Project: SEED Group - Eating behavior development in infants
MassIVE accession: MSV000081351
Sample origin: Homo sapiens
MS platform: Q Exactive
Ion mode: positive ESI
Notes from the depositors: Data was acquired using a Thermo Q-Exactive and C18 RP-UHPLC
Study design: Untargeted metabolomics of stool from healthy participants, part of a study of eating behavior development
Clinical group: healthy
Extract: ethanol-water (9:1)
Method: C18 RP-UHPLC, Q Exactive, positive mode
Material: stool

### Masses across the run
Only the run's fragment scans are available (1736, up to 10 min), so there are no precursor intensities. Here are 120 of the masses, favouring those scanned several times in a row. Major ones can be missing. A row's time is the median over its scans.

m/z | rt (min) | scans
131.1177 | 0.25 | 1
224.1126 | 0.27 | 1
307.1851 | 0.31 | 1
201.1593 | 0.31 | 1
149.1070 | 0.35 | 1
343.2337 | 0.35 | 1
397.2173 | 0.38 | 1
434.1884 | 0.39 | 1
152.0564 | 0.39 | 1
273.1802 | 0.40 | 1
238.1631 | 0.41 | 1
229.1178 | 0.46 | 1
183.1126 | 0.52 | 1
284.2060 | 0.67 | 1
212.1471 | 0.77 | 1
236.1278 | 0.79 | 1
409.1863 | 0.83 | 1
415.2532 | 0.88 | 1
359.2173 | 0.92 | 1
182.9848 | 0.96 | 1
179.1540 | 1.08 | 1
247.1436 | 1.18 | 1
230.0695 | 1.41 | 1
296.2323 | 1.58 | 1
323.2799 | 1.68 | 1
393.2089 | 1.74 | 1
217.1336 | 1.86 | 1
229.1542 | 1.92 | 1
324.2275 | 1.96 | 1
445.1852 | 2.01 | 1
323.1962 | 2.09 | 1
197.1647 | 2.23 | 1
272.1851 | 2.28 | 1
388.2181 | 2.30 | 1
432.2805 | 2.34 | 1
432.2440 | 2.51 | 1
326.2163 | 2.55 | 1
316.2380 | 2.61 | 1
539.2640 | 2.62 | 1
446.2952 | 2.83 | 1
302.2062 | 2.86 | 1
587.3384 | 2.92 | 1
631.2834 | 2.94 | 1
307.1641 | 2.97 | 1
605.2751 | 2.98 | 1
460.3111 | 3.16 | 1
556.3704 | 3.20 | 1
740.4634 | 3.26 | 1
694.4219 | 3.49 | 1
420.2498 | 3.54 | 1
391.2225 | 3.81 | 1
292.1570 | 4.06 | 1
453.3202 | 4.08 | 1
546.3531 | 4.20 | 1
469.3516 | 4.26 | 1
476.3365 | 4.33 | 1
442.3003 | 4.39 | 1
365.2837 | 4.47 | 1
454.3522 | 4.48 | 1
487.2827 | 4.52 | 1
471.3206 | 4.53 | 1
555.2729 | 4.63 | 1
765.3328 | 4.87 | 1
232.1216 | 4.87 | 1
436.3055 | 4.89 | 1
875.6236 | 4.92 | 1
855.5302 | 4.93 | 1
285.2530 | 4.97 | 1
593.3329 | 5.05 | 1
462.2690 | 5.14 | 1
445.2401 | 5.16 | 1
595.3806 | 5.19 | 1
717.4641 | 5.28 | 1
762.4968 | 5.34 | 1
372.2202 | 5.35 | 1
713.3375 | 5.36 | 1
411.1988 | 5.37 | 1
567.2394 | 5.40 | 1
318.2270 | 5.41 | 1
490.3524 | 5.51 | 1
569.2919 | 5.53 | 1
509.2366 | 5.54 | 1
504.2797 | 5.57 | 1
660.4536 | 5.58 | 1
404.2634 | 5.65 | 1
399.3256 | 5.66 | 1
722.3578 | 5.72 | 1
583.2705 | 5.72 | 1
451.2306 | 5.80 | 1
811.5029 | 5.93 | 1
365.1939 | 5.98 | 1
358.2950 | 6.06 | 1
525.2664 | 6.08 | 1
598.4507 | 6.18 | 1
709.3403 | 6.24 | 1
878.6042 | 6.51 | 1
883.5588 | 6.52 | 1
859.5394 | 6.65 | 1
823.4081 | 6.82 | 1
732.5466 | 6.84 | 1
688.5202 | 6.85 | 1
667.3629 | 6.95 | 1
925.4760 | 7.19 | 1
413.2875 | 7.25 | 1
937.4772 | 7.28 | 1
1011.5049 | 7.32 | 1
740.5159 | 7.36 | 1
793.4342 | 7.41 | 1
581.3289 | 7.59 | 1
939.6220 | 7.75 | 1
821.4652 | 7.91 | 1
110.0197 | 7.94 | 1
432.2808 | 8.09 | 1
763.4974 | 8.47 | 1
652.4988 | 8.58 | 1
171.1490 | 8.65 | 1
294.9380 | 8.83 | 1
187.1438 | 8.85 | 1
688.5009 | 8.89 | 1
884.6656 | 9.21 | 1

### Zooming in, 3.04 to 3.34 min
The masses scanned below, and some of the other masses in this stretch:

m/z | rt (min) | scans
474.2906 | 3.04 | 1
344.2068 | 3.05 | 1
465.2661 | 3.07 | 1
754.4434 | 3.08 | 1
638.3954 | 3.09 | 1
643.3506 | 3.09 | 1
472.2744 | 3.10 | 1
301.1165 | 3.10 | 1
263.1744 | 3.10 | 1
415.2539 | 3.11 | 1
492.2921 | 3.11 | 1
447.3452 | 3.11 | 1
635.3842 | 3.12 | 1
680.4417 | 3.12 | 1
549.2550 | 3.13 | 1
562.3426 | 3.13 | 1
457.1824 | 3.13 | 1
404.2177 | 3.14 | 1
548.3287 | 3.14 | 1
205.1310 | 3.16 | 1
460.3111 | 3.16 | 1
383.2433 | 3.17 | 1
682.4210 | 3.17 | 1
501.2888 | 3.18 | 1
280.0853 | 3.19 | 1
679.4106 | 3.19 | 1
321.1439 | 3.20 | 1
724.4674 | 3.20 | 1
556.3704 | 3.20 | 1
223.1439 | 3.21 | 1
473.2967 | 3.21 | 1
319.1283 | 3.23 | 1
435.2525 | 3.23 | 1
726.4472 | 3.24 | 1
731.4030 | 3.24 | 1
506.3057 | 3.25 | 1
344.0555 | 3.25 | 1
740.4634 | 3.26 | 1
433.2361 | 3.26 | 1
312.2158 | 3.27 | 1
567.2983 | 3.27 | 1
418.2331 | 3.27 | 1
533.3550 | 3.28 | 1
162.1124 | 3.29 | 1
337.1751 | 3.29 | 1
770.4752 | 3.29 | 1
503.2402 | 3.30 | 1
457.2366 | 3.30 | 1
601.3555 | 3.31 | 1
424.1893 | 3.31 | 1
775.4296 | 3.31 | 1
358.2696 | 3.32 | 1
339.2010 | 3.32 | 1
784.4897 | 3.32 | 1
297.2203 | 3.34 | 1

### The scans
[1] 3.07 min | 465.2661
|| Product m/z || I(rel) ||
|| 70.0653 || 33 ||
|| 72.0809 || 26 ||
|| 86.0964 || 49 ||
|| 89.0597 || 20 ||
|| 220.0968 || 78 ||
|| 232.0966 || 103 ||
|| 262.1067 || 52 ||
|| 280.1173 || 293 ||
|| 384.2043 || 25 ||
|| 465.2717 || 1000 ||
Small ions: 89.0597 C4H9O2+, 86.0964 C5H12N+, 72.0809 C4H10N+, 70.0653 C4H8N+. Commonly read as 86.0964 (leucine or isoleucine immonium), though other structures fit. Formula: undetermined. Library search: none.

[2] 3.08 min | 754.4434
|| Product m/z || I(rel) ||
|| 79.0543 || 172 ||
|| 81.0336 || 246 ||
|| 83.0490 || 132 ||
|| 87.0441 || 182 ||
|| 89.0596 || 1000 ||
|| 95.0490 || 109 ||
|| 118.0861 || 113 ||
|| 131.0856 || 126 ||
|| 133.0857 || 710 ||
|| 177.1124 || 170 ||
Small ions: 131.0856 C10H11+, 118.0861 C5H12NO2+, 95.0490 C6H7O+, 89.0596 C4H9O2+, 87.0441 C4H7O2+, 83.0490 C5H7O+, 81.0336 C5H5O+, 79.0543 C6H7+. Commonly read as 89.0596 (polyethylene glycol unit), though other structures fit. Formula: undetermined. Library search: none.

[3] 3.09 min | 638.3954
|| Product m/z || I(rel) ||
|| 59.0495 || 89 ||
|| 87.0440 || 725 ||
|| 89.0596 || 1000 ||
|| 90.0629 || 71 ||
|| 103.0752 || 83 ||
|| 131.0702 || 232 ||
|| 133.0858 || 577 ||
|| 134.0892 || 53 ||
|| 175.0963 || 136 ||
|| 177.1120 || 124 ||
C27H60NO15+; most likely C27H56O15 as [M+NH4]+. No structure assigned. Confidence 0.72.
Assigned peaks: m/z 177.1120 C8H17O4+ | m/z 175.0963 C8H15O4+ | m/z 131.0702 C6H11O3+ | m/z 103.0752 C5H11O2+ | m/z 89.0596 C4H9O2+ | m/z 87.0440 C4H7O2+ | m/z 59.0495 C3H7O+

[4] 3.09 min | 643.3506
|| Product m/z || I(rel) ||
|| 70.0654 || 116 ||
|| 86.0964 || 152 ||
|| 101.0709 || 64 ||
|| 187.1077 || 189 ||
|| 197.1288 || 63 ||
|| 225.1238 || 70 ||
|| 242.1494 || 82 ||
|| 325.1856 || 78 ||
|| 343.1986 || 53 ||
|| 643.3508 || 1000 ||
Elutes with scan 3, and together they fit one molecule, C27H56O15, as [M+NH4]+ there and [M+Na]+ here. Going by this scan only: Small ions: 101.0709 C4H9N2O+, 86.0964 C5H12N+, 70.0654 C4H8N+. Commonly read as 86.0964 (leucine or isoleucine immonium), 70.0654 (proline immonium), though other structures fit. Formula: undetermined. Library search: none.

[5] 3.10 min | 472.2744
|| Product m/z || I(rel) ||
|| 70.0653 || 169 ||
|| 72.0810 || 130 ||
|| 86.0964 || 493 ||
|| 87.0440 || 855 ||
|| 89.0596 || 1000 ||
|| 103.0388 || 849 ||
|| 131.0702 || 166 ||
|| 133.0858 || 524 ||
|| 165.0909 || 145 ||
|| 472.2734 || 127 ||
Best ion formula, uncertain: C20H42NO11+. Confidence 0.76.
Assigned peaks: m/z 472.2734 precursor | m/z 165.0909 C10H13O2+ | m/z 131.0702 C6H11O3+ | m/z 103.0388 C4H7O3+ | m/z 89.0596 C4H9O2+ | m/z 87.0440 C4H7O2+

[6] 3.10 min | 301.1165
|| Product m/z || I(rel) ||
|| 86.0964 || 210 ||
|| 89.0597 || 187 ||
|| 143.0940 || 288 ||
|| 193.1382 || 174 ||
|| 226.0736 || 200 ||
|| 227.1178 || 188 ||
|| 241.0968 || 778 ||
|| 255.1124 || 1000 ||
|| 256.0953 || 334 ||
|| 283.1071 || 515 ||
C16H17N2O4+; most likely C16H16N2O4 as [M+H]+. No structure assigned. Confidence 0.72.
Assigned peaks: m/z 283.1071 C16H15N2O3+ loss of H2O | m/z 255.1124 C15H15N2O2+ loss of CH2O2 | m/z 241.0968 C14H13N2O2+ loss of C2H4O2 | m/z 227.1178 C14H15N2O+ loss of C2H2O3 | m/z 226.0736 C13H10N2O2+•

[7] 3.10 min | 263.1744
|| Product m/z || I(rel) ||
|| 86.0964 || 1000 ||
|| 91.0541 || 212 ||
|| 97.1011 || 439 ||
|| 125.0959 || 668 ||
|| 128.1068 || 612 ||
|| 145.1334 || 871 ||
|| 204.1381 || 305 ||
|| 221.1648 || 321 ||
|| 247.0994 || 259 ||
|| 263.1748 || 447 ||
Tentatively N1-acetyl-N7-phenylacetyl cadaverine, CC(=O)NCCCCCNC(=O)Cc1ccccc1 (C15H22N2O2, [M+H]+). Confidence 0.66. Class: Benzene and substituted derivatives.
Candidates for C15H22N2O2 [M+H]+, with the chance of each: N1-acetyl-N7-phenylacetyl cadaverine, CC(=O)NCCCCCNC(=O)Cc1ccccc1 66% | not listed 34%
Assigned peaks: m/z 263.1748 precursor | m/z 221.1648 C13H21N2O+ loss of C2H2O | m/z 204.1381 C13H18NO+ loss of C2H5NO | m/z 145.1334 C7H17N2O+ | m/z 128.1068 C7H14NO+ | m/z 125.0959 C8H13O+ | m/z 97.1011 C7H13+ | m/z 91.0541 C7H7+ | m/z 86.0964 C5H12N+

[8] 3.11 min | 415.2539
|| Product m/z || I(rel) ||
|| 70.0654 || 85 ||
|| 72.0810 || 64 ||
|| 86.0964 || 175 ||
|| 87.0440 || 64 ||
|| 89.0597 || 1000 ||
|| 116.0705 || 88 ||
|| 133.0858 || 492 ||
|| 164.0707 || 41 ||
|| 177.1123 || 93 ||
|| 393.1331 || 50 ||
Small ions: 116.0705 C5H10NO2+, 89.0597 C4H9O2+, 87.0440 C4H7O2+, 86.0964 C5H12N+, 72.0810 C4H10N+, 70.0654 C4H8N+. Commonly read as 89.0597 (polyethylene glycol unit), 86.0964 (leucine or isoleucine immonium), though other structures fit. Formula candidates: C19H35N4O6+, score 0.16. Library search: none.

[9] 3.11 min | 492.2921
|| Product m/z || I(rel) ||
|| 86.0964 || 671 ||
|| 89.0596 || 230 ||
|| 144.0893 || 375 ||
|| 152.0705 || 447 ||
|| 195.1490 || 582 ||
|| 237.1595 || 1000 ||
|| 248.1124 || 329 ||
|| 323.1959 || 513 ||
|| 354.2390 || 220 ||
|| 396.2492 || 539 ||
Best ion formula, uncertain: C22H42N3O9+. This scan alone may not settle the call. Confidence 0.73.
Assigned peaks: m/z 396.2492 C20H34N3O5+ | m/z 354.2390 C18H32N3O4+ | m/z 248.1124 C10H18NO6+ | m/z 237.1595 C13H21N2O2+ | m/z 195.1490 C11H19N2O+ | m/z 152.0705 C8H10NO2+ | m/z 89.0596 C4H9O2+ | m/z 86.0964 C5H12N+

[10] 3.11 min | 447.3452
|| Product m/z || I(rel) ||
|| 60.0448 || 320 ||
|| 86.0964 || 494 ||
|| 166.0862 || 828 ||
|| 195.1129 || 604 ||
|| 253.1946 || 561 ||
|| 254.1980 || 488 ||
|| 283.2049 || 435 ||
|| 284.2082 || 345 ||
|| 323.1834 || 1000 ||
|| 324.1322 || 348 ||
Small ions: 86.0964 C5H12N+, 60.0448 C2H6NO+. Commonly read as 86.0964 (leucine or isoleucine immonium), though other structures fit. Formula: undetermined. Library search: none.

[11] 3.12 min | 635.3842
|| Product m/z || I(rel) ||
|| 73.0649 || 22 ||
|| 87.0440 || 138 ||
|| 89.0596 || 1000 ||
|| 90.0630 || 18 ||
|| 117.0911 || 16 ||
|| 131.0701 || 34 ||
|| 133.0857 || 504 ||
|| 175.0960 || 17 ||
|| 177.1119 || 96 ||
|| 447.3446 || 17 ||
Likely HO-PEG14-OH, OCCOCCOCCOCCOCCOCCOCCOCCOCCOCCOCCOCCOCCOCCO (C28H58O15, [M+H]+). Confidence 0.83.
Candidates for C28H58O15 [M+H]+, with the chance of each: HO-PEG14-OH, OCCOCCOCCOCCOCCOCCOCCOCCOCCOCCOCCOCCOCCOCCO 83% | not listed 17%
Assigned peaks: m/z 177.1119 C8H17O4+ (*CCOCCOCCOCCO) | m/z 89.0596 C4H9O2+ (*CCOCCO) | m/z 87.0440 C4H7O2+

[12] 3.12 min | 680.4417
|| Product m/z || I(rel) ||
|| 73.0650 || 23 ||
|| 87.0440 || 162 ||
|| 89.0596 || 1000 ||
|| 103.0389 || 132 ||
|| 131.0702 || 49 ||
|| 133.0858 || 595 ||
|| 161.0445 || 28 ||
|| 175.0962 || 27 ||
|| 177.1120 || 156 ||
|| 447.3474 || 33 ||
C30H66NO15+; most likely C30H62O15 as [M+NH4]+. No structure assigned. Confidence 0.87. Class: Organooxygen compounds.
Candidates for C30H62O15 [M+NH4]+, with the chance of each: CCOCCOCCOCCOCCOCCOCCOCCOCCOCCOCCOCCOCCOCCOCCO 43% | OCCOCCOCCOCCOCCOCCOCCCCOCCOCCOCCOCCOCCOCCOCCO 17% | not listed 40%
Assigned peaks: m/z 177.1120 C8H17O4+ | m/z 131.0702 C6H11O3+ | m/z 103.0389 C4H7O3+ | m/z 89.0596 C4H9O2+ | m/z 87.0440 C4H7O2+

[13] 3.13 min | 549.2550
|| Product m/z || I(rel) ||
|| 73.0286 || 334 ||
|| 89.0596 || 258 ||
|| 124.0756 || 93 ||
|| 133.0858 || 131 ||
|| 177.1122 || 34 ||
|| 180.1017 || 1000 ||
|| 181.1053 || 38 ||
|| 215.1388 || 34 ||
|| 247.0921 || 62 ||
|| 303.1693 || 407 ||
Small ions: 124.0756 C7H10NO+, 89.0596 C4H9O2+, 73.0286 C3H5O2+. Commonly read as 89.0596 (polyethylene glycol unit), though other structures fit. Formula candidates: C26H37N4O9+, score 0.23. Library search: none.

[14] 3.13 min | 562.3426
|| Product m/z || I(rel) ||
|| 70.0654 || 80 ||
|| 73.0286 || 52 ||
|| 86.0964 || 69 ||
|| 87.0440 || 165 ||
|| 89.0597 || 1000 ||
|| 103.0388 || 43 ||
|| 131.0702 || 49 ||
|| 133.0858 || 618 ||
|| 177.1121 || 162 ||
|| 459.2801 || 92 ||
C24H52NO13+; most likely C24H48O13 as [M+NH4]+. No structure assigned. Confidence 0.92.
Candidates for C24H48O13 [M+NH4]+, with the chance of each: COC(=O)CCOCCOCCOCCOCCOCCOCCOCCOCCOCCOCCO 40% | O=C(O)CCCOCCOCCOCCOCCOCCOCCOCCOCCOCCOCCO (in silico) 4% | not listed 56%
Assigned peaks: m/z 459.2801 C20H43O11+ | m/z 177.1121 C8H17O4+ | m/z 131.0702 C6H11O3+ | m/z 103.0388 C4H7O3+ | m/z 89.0597 C4H9O2+ | m/z 87.0440 C4H7O2+ | m/z 73.0286 C3H5O2+

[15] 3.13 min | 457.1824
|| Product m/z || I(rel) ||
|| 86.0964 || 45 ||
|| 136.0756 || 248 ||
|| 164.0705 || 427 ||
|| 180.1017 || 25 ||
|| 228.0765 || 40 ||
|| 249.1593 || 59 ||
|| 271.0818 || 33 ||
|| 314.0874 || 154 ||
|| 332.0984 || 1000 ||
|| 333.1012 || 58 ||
Small ions: 136.0756 C8H10NO+. Commonly read as 136.0756 (tyrosine immonium), though other structures fit. Formula: undetermined. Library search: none.

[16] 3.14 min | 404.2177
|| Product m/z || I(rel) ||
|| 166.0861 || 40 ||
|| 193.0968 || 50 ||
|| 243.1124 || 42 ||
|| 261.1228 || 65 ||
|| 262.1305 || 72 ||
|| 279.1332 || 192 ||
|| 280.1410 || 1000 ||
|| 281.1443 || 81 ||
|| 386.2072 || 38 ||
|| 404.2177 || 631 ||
Formula only (level 4): C21H29N3O5, [M+H]+.
Assigned peaks: m/z 404.2177 precursor | m/z 280.1410 C14H20N2O4+• | m/z 279.1332 C14H19N2O4+ | m/z 261.1228 C14H17N2O3+ | m/z 243.1124 C14H15N2O2+ | m/z 193.0968 C10H13N2O2+ | m/z 166.0861 C9H12NO2+

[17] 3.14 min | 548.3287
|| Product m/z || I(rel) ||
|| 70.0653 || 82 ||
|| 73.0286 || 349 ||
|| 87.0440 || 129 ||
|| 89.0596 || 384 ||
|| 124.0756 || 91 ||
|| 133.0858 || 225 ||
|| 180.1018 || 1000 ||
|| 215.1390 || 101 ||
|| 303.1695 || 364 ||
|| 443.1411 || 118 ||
Best ion formula, uncertain: C23H50NO13+. This scan alone may not settle the call. Confidence 0.83.
Assigned peaks: m/z 180.1018 C10H14NO2+ | m/z 89.0596 C4H9O2+ | m/z 87.0440 C4H7O2+ | m/z 73.0286 C3H5O2+

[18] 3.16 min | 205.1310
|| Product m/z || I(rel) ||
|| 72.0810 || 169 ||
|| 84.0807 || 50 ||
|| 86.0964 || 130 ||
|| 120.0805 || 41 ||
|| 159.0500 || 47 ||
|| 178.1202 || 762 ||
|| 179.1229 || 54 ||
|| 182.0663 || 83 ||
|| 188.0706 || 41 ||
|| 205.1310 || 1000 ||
C10H18N2NaO+; most likely C10H18N2O as [M+Na]+. No structure assigned. This scan alone may not settle the call. Confidence 0.92.
Assigned peaks: m/z 205.1310 precursor | m/z 178.1202 C9H17NNaO+ loss of HCN | m/z 120.0805 C8H10N+ | m/z 86.0964 C5H12N+ | m/z 84.0807 C5H10N+ | m/z 72.0810 C4H10N+

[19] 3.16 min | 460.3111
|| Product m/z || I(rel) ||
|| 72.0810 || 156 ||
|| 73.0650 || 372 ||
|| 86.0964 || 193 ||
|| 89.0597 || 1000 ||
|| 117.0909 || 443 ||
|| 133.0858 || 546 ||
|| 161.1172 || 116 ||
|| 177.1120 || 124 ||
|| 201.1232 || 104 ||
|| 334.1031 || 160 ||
Likely PEG-10EO, CCOCCOCCOCCOCCOCCOCCOCCOCCOCCO (C20H42O10, [M+NH4]+). Confidence 0.71. Class: Organooxygen compounds.
Candidates for C20H42O10 [M+NH4]+, with the chance of each: PEG-10EO, CCOCCOCCOCCOCCOCCOCCOCCOCCOCCO 71% | not listed 29%
Assigned peaks: m/z 177.1120 C8H17O4+ | m/z 161.1172 C8H17O3+ (*CCOCCOCCOCC) | m/z 117.0909 C6H13O2+ (*CCOCCOCC) | m/z 89.0597 C4H9O2+ | m/z 73.0650 C4H9O+ (*CCOCC)

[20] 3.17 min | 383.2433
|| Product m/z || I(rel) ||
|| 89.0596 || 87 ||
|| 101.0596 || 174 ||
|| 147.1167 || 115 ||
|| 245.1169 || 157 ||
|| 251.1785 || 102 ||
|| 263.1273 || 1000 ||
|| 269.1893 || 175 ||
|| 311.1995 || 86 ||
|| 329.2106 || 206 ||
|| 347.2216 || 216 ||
Ion formula C21H35O6+; adduct and structure open. This scan alone may not settle the call. Much of the strong signal is not assigned to this ion.

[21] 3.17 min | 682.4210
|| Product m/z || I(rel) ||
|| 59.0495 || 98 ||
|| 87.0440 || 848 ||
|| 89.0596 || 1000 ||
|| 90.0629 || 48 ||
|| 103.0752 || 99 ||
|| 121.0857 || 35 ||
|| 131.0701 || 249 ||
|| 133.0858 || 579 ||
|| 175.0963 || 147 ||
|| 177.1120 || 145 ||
C29H64NO16+; most likely C29H60O16 as [M+NH4]+. No structure assigned. Confidence 0.76.
Assigned peaks: m/z 177.1120 C8H17O4+ | m/z 175.0963 C8H15O4+ | m/z 131.0701 C6H11O3+ | m/z 103.0752 C5H11O2+ | m/z 89.0596 C4H9O2+ | m/z 87.0440 C4H7O2+ | m/z 59.0495 C3H7O+

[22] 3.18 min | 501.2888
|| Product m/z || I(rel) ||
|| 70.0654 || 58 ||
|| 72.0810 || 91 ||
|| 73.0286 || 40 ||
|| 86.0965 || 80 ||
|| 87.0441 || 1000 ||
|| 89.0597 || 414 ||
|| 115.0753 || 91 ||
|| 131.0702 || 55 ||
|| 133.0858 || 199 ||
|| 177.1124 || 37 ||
Ion formula C22H45O12+; adduct and structure open. Confidence 0.95.
Assigned peaks: m/z 131.0702 C6H11O3+ | m/z 115.0753 C6H11O2+ | m/z 89.0597 C4H9O2+ | m/z 87.0441 C4H7O2+

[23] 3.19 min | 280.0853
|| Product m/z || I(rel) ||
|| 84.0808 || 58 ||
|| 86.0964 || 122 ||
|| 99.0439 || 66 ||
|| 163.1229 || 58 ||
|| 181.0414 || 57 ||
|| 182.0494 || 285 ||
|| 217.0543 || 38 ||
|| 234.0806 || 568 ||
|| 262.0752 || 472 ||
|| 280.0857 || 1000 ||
C11H14N5O2S+; most likely C11H13N5O2S as [M+H]+. No structure assigned. Confidence 0.95. Class: Imidazopyrimidines.
Candidates for C11H13N5O2S [M+H]+, with the chance of each: CSc1nc(NCC=C(C)C(=O)O)c2[nH]cnc2n1 (in silico) 22% | not listed 78%
Assigned peaks: m/z 280.0857 precursor | m/z 262.0752 C11H12N5OS+ loss of H2O | m/z 234.0806 C10H12N5S+ loss of CH2O2 | m/z 217.0543 C10H9N4S+ loss of CH5NO2 | m/z 182.0494 C6H8N5S+ loss of C5H6O2 | m/z 99.0439 C5H7O2+ | m/z 84.0808 C5H10N+

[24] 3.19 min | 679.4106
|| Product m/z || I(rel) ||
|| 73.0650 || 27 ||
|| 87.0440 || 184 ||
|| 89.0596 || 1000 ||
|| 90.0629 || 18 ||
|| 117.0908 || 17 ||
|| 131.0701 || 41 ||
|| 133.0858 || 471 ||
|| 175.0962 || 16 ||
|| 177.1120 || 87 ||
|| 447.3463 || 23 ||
Likely HO-PEG15-OH, OCCOCCOCCOCCOCCOCCOCCOCCOCCOCCOCCOCCOCCOCCOCCO (C30H62O16, [M+H]+). Confidence 0.86. Class: Organooxygen compounds.
Candidates for C30H62O16 [M+H]+, with the chance of each: HO-PEG15-OH, OCCOCCOCCOCCOCCOCCOCCOCCOCCOCCOCCOCCOCCOCCOCCO 86% | not listed 14%
Assigned peaks: m/z 177.1120 C8H17O4+ (*CCOCCOCCOCCO) | m/z 131.0701 C6H11O3+ | m/z 89.0596 C4H9O2+ (*CCOCCO) | m/z 87.0440 C4H7O2+

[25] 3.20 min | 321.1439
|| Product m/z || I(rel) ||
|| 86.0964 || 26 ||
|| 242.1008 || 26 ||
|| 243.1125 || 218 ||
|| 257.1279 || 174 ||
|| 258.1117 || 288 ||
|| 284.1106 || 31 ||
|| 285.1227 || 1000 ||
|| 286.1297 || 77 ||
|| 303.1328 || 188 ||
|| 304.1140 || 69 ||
C16H21N2O5+; most likely C16H20N2O5 as [M+H]+. No structure assigned. Confidence 0.90.
Assigned peaks: m/z 303.1328 C16H19N2O4+ loss of H2O | m/z 285.1227 C16H17N2O3+ loss of 2 H2O | m/z 258.1117 C15H16NO3+ loss of CH5NO2 | m/z 257.1279 C15H17N2O2+ loss of CH2O2 + H2O | m/z 243.1125 C14H15N2O2+ loss of C2H6O3

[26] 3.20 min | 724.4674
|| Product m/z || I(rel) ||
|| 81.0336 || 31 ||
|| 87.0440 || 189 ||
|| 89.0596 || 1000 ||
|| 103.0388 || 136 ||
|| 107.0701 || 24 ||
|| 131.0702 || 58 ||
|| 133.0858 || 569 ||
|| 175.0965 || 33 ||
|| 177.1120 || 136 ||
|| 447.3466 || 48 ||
Best ion formula, uncertain: C32H70NO16+. Confidence 0.59.
Candidates for C32H66O16 [M+NH4]+, with the chance of each: OCCOCCOCCOCCOCCOCCOCCOCCCCOCCOCCOCCOCCOCCOCCOCCO (in silico) 11% | CCOCCOCCOCCOCCOCCOCCOCCOCCOCCOCCOCCOCCOCCOCCOCCO 4% | not listed 85%
Assigned peaks: m/z 177.1120 C8H17O4+ | m/z 131.0702 C6H11O3+ | m/z 103.0388 C4H7O3+ | m/z 89.0596 C4H9O2+ | m/z 87.0440 C4H7O2+

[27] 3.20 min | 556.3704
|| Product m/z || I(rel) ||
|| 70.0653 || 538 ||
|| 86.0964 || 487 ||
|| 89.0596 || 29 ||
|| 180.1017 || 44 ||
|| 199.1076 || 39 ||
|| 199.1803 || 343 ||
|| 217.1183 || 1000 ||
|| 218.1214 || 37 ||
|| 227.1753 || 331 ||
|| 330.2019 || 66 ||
C27H50N5O7+; most likely C27H49N5O7 as [M+H]+. No structure assigned. Confidence 0.96. Class: Polypeptides.
Assigned peaks: m/z 330.2019 C15H28N3O5+ | m/z 227.1753 C12H23N2O2+ | m/z 217.1183 C9H17N2O4+ | m/z 199.1803 C11H23N2O+ | m/z 180.1017 C10H14NO2+ | m/z 86.0964 C5H12N+ | m/z 70.0653 C4H8N+

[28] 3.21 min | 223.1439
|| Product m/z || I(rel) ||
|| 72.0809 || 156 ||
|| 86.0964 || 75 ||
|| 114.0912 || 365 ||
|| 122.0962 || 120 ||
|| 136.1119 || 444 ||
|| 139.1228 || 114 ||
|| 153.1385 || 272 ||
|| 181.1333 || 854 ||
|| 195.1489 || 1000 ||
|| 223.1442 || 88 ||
Ion formula C12H19N2O2+; adduct and structure open. Confidence 1.00.
Assigned peaks: m/z 223.1442 precursor | m/z 195.1489 C11H19N2O+ loss of CO | m/z 181.1333 C10H17N2O+ loss of C2H2O | m/z 153.1385 C9H17N2+ loss of C3H2O2 | m/z 139.1228 C8H15N2+ loss of C4H4O2 | m/z 136.1119 C9H14N+ loss of C3H5NO2 | m/z 122.0962 C8H12N+ | m/z 114.0912 C6H12NO+ | m/z 86.0964 C5H12N+ | m/z 72.0809 C4H10N+

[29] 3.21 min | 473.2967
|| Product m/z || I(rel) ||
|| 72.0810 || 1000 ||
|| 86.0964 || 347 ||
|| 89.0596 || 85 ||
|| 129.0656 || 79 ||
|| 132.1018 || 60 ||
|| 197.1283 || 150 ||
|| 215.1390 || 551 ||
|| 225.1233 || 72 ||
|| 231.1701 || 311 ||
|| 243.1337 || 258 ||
C22H41N4O7+; most likely C22H40N4O7 as [M+H]+. No structure assigned. Confidence 0.95.
Assigned peaks: m/z 243.1337 C11H19N2O4+ | m/z 231.1701 C11H23N2O3+ | m/z 225.1233 C11H17N2O3+ | m/z 215.1390 C10H19N2O3+ | m/z 197.1283 C10H17N2O2+ | m/z 132.1018 C6H14NO2+ | m/z 129.0656 C5H9N2O2+ | m/z 89.0596 C4H9O2+ | m/z 86.0964 C5H12N+ | m/z 72.0810 C4H10N+

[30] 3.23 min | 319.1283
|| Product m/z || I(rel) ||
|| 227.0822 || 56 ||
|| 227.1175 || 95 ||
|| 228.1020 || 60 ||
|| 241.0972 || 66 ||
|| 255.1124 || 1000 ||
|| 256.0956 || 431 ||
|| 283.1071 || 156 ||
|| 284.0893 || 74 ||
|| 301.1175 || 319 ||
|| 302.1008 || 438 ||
C16H19N2O5+; most likely C16H18N2O5 as [M+H]+. No structure assigned. Confidence 0.89.
Candidates for C16H18N2O5 [M+H]+, with the chance of each: C=CC1=C(C)C(=O)NC1=CC1(O)NC(=O)C(CCC(=O)O)=C1C 16% | C=CC1=C(C)C(=O)NC1(O)C=C1NC(=O)C(CCC(=O)O)=C1C 15% | C=CC1=C(C)C(O)(C=C2NC(=O)C(CCC(=O)O)=C2C)NC1=O 12% | C=CC1=C(C)C(=CC2(O)NC(=O)C(CCC(=O)O)=C2C)NC1=O 12% | not listed 45%
Assigned peaks: m/z 301.1175 C16H17N2O4+ loss of H2O | m/z 283.1071 C16H15N2O3+ loss of 2 H2O | m/z 255.1124 C15H15N2O2+ loss of CH2O2 + H2O | m/z 241.0972 C14H13N2O2+ loss of C2H6O3 | m/z 228.1020 C14H14NO2+ loss of C2H5NO3 | m/z 227.1175 C14H15N2O+ loss of C2H4O4 | m/z 227.0822 C13H11N2O2+ loss of C3H8O3

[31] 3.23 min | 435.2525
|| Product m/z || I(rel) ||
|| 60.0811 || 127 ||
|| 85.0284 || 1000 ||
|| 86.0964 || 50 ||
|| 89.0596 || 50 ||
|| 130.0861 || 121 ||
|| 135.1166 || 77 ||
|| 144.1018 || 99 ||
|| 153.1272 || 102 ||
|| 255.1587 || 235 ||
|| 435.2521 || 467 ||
Small ions: 153.1272 C10H17O+, 144.1018 C7H14NO2+, 135.1166 C10H15+, 130.0861 C6H12NO2+, 85.0284 C4H5O2+, 60.0811 C3H10N+. Commonly read as 85.0284 (the acylcarnitine marker), though other structures fit. Formula candidates: C20H39N2O6S+, score 0.13. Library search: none.

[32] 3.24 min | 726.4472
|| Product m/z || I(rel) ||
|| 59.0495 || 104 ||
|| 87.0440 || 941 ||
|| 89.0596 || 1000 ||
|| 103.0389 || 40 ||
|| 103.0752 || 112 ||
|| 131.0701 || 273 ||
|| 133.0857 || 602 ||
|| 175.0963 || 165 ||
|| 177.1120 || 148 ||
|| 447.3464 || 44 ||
C31H68NO17+; most likely C31H64O17 as [M+NH4]+. No structure assigned. Confidence 0.71.
Assigned peaks: m/z 177.1120 C8H17O4+ | m/z 175.0963 C8H15O4+ | m/z 131.0701 C6H11O3+ | m/z 103.0752 C5H11O2+ | m/z 103.0389 C4H7O3+ | m/z 89.0596 C4H9O2+ | m/z 87.0440 C4H7O2+ | m/z 59.0495 C3H7O+

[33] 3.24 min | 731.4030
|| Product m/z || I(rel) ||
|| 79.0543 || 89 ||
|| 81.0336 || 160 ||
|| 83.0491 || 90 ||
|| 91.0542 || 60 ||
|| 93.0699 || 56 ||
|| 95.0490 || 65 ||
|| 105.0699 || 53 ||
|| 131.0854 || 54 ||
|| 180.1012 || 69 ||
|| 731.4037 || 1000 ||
Appears at about the same time as scan 32, and together they fit one molecule, C31H64O17, as [M+NH4]+ there and [M+Na]+ here. From this scan alone: Small ions: 131.0854 C10H11+, 105.0699 C8H9+, 95.0490 C6H7O+, 93.0699 C7H9+, 91.0542 C7H7+, 83.0491 C5H7O+, 81.0336 C5H5O+, 79.0543 C6H7+. Commonly read as 91.0542 (benzyl or tropylium), though other structures fit. Formula: undetermined. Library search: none.

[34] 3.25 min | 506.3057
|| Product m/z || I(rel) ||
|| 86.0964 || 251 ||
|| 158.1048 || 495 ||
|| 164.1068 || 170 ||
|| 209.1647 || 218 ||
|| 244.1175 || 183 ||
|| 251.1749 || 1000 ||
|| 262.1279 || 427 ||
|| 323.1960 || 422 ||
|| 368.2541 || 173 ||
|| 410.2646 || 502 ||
Best ion formula, uncertain: C23H44N3O9+. This scan alone may not settle the call. Confidence 0.64.
Assigned peaks: m/z 410.2646 C21H36N3O5+ | m/z 368.2541 C19H34N3O4+ | m/z 262.1279 C11H20NO6+ | m/z 251.1749 C14H23N2O2+ | m/z 244.1175 C11H18NO5+ | m/z 209.1647 C12H21N2O+ | m/z 164.1068 C10H14NO+ | m/z 86.0964 C5H12N+

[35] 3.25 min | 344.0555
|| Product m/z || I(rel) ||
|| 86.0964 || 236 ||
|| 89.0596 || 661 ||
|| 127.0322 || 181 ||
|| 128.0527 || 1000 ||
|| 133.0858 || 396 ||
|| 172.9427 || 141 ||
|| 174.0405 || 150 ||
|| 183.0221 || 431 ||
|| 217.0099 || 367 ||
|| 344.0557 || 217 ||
Small ions: 89.0596 C4H9O2+, 86.0964 C5H12N+. Commonly read as 89.0596 (polyethylene glycol unit), 86.0964 (leucine or isoleucine immonium), though other structures fit. Formula: undetermined. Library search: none.

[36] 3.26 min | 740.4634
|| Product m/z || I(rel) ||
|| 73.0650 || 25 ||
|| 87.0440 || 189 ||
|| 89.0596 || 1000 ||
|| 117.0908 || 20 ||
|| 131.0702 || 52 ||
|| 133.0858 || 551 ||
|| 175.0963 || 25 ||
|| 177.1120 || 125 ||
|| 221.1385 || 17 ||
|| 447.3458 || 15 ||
Likely HO-PEG16-OH, OCCOCCOCCOCCOCCOCCOCCOCCOCCOCCOCCOCCOCCOCCOCCOCCO (C32H66O17, [M+NH4]+). Confidence 0.84. Class: Organooxygen compounds.
Candidates for C32H66O17 [M+NH4]+, with the chance of each: HO-PEG16-OH, OCCOCCOCCOCCOCCOCCOCCOCCOCCOCCOCCOCCOCCOCCOCCOCCO 84% | not listed 16%
Assigned peaks: m/z 177.1120 C8H17O4+ (*CCOCCOCCOCCO) | m/z 131.0702 C6H11O3+ | m/z 89.0596 C4H9O2+ (*CCOCCO) | m/z 87.0440 C4H7O2+

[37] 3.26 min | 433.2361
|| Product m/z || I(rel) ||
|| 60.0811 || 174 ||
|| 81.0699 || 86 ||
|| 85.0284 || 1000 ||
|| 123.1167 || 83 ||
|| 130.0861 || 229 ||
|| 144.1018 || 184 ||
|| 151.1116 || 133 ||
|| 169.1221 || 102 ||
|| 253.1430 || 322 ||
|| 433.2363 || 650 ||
C20H37N2O6S+; most likely C20H36N2O6S as [M+H]+. No structure assigned. Confidence 0.93.
Candidates for C20H36N2O6S [M+H]+, with the chance of each: CCCCCC=CC(CC(=O)OC(CC(=O)[O-])C[N+](C)(C)C)SCC(N)C(=O)O (in silico) 14% | CCCCCC=CC(CC(=O)OC(CCC(=O)[O-])[N+](C)(C)C)SCC(N)C(=O)O (in silico) 3% | not listed 83%
Assigned peaks: m/z 433.2363 precursor | m/z 253.1430 C14H21O4+ | m/z 169.1221 C10H17O2+ | m/z 151.1116 C10H15O+ | m/z 144.1018 C7H14NO2+ | m/z 130.0861 C6H12NO2+ | m/z 123.1167 C9H15+ | m/z 85.0284 C4H5O2+ | m/z 81.0699 C6H9+ | m/z 60.0811 C3H10N+

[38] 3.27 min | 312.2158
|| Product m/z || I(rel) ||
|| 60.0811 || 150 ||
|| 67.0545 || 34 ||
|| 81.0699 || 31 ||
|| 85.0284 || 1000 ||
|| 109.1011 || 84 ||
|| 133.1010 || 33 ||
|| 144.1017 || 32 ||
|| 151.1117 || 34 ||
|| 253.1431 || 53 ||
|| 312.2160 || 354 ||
Fragments are those of a acylcarnitine. Mass fits CAR 10:2, C17H29NO4, as [M+H]+.
Assigned peaks: m/z 312.2160 precursor | m/z 253.1431 C14H21O4+ loss of C3H9N | m/z 109.1011 C8H13+ | m/z 85.0284 C4H5O2+ | m/z 60.0811 C3H10N+

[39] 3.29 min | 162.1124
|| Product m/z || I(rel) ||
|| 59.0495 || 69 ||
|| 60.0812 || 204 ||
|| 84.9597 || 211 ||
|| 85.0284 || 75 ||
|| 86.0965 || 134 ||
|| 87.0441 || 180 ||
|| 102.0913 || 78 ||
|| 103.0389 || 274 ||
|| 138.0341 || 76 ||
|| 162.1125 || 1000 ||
Ion formula C7H16NO3+; adduct and structure open. Confidence 1.00.
Assigned peaks: m/z 162.1125 precursor | m/z 103.0389 C4H7O3+ loss of C3H9N | m/z 102.0913 C5H12NO+ loss of C2H4O2 | m/z 87.0441 C4H7O2+ loss of C3H9NO | m/z 86.0965 C5H12N+ loss of C2H4O3 | m/z 85.0284 C4H5O2+ | m/z 60.0812 C3H10N+ | m/z 59.0495 C3H7O+

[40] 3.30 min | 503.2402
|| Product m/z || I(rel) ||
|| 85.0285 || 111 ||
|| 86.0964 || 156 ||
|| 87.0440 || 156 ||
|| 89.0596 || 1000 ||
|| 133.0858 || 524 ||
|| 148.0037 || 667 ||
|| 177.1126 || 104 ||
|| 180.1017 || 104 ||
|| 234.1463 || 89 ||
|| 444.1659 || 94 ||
Best ion formula, uncertain: C21H40N2NaO8S+. This ion alone may not settle the call. Confidence 0.69.
Assigned peaks: m/z 444.1659 C18H31NNaO8S+ loss of C3H9N | m/z 234.1463 C12H21NNaO2+ | m/z 180.1017 C10H14NO2+ | m/z 177.1126 C8H17O4+ | m/z 89.0596 C4H9O2+ | m/z 87.0440 C4H7O2+ | m/z 86.0964 C5H12N+ | m/z 85.0285 C4H5O2+

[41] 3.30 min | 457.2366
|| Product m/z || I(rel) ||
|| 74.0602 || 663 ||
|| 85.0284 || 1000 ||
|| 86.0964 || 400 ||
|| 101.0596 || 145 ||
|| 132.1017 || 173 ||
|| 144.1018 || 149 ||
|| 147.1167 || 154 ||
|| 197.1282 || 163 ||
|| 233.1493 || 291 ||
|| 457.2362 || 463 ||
Small ions: 147.1167 C11H15+, 144.1018 C7H14NO2+, 132.1017 C6H14NO2+, 101.0596 C5H9O2+, 86.0964 C5H12N+, 85.0284 C4H5O2+, 74.0602 C3H8NO+. Commonly read as 86.0964 (leucine or isoleucine immonium), though other structures fit. Formula candidates: C22H37N2O6S+, score 0.23. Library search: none.

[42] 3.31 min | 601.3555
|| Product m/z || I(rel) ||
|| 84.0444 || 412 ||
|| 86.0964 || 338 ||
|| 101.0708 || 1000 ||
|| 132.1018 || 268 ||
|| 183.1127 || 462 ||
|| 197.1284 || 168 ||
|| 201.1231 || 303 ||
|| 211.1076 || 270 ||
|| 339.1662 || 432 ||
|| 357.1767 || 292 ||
C27H49N6O9+; most likely C27H48N6O9 as [M+H]+. No structure assigned. Confidence 0.98. Class: Carboxylic acids and derivatives.
Assigned peaks: m/z 357.1767 C15H25N4O6+ | m/z 339.1662 C15H23N4O5+ | m/z 211.1076 C10H15N2O3+ | m/z 201.1231 C9H17N2O3+ | m/z 197.1284 C10H17N2O2+ | m/z 183.1127 C9H15N2O2+ | m/z 132.1018 C6H14NO2+ | m/z 101.0708 C4H9N2O+ | m/z 86.0964 C5H12N+ | m/z 84.0444 C4H6NO+

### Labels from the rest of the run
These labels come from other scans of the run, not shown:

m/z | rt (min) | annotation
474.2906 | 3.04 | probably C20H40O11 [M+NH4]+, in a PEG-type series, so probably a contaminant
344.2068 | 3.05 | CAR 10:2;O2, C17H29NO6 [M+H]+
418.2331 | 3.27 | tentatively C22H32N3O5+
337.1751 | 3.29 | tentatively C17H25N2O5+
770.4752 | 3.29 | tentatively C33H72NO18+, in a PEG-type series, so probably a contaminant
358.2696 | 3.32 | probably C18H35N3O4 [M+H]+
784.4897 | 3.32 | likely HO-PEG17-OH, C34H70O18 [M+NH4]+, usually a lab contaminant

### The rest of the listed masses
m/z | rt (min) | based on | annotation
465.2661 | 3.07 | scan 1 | unknown
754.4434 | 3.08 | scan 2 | unknown
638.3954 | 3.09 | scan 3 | probably C27H56O15 [M+NH4]+, in a PEG-type series, so probably a contaminant
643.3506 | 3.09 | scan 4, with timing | probably [M+Na]+ of the molecule that gives 638.3954 (C27H56O15), in a PEG-type series, so probably a contaminant
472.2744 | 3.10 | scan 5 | tentatively C20H42NO11+
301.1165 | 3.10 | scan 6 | probably C16H16N2O4 [M+H]+
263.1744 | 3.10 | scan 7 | tentatively N1-acetyl-N7-phenylacetyl cadaverine, C15H22N2O2 [M+H]+
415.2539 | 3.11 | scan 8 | unknown
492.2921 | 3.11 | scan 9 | tentatively C22H42N3O9+
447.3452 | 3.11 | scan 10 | unknown
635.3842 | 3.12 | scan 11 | likely HO-PEG14-OH, C28H58O15 [M+H]+, usually a lab contaminant
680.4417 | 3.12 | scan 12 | probably C30H62O15 [M+NH4]+, in a PEG-type series, so probably a contaminant
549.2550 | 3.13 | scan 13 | unknown
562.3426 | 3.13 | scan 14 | probably C24H48O13 [M+NH4]+, in a PEG-type series, so probably a contaminant
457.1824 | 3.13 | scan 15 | unknown
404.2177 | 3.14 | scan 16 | probably C21H29N3O5 [M+H]+
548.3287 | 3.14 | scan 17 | tentatively C23H50NO13+
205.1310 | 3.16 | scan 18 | probably C10H18N2O [M+Na]+
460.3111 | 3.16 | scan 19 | likely PEG-10EO, C20H42O10 [M+NH4]+, usually a lab contaminant
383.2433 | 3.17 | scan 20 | probably C21H35O6+ (the spectrum may be mixed)
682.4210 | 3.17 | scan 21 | probably C29H60O16 [M+NH4]+, in a PEG-type series, so probably a contaminant
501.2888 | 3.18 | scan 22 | C22H45O12+
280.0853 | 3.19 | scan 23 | probably C11H13N5O2S [M+H]+
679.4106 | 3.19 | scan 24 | likely HO-PEG15-OH, C30H62O16 [M+H]+, usually a lab contaminant
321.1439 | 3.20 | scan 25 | probably C16H20N2O5 [M+H]+
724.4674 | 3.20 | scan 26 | tentatively C32H70NO16+, in a PEG-type series, so probably a contaminant
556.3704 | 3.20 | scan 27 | probably C27H49N5O7 [M+H]+
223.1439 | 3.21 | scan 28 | C12H19N2O2+
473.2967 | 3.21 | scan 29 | probably C22H40N4O7 [M+H]+
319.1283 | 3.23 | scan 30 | probably C16H18N2O5 [M+H]+
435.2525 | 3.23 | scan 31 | unknown
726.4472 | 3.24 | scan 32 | probably C31H64O17 [M+NH4]+, in a PEG-type series, so probably a contaminant
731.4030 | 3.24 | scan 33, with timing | probably [M+Na]+ of the molecule that gives 726.4472 (C31H64O17), in a PEG-type series, so probably a contaminant
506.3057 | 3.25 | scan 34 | tentatively C23H44N3O9+
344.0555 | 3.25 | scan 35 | unknown
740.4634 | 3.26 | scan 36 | likely HO-PEG16-OH, C32H66O17 [M+NH4]+, usually a lab contaminant
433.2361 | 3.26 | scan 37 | probably C20H36N2O6S [M+H]+
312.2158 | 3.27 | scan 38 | CAR 10:2, C17H29NO4 [M+H]+
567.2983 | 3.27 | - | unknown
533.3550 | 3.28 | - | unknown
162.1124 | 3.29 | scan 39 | C7H16NO3+
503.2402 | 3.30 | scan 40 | tentatively C21H40N2NaO8S+
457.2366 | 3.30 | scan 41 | unknown
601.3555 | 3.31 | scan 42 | probably C27H48N6O9 [M+H]+
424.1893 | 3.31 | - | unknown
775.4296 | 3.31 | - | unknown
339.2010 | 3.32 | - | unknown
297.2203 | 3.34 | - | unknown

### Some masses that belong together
- At 3.09 min, 2 masses probably come from one molecule, C27H56O15, in a PEG-type series, so probably a contaminant: 638.3954 [M+NH4]+ and 643.3506 [M+Na]+.
- At 3.24 min, 2 masses probably come from one molecule, C31H64O17, in a PEG-type series, so probably a contaminant: 726.4472 [M+NH4]+ and 731.4030 [M+Na]+.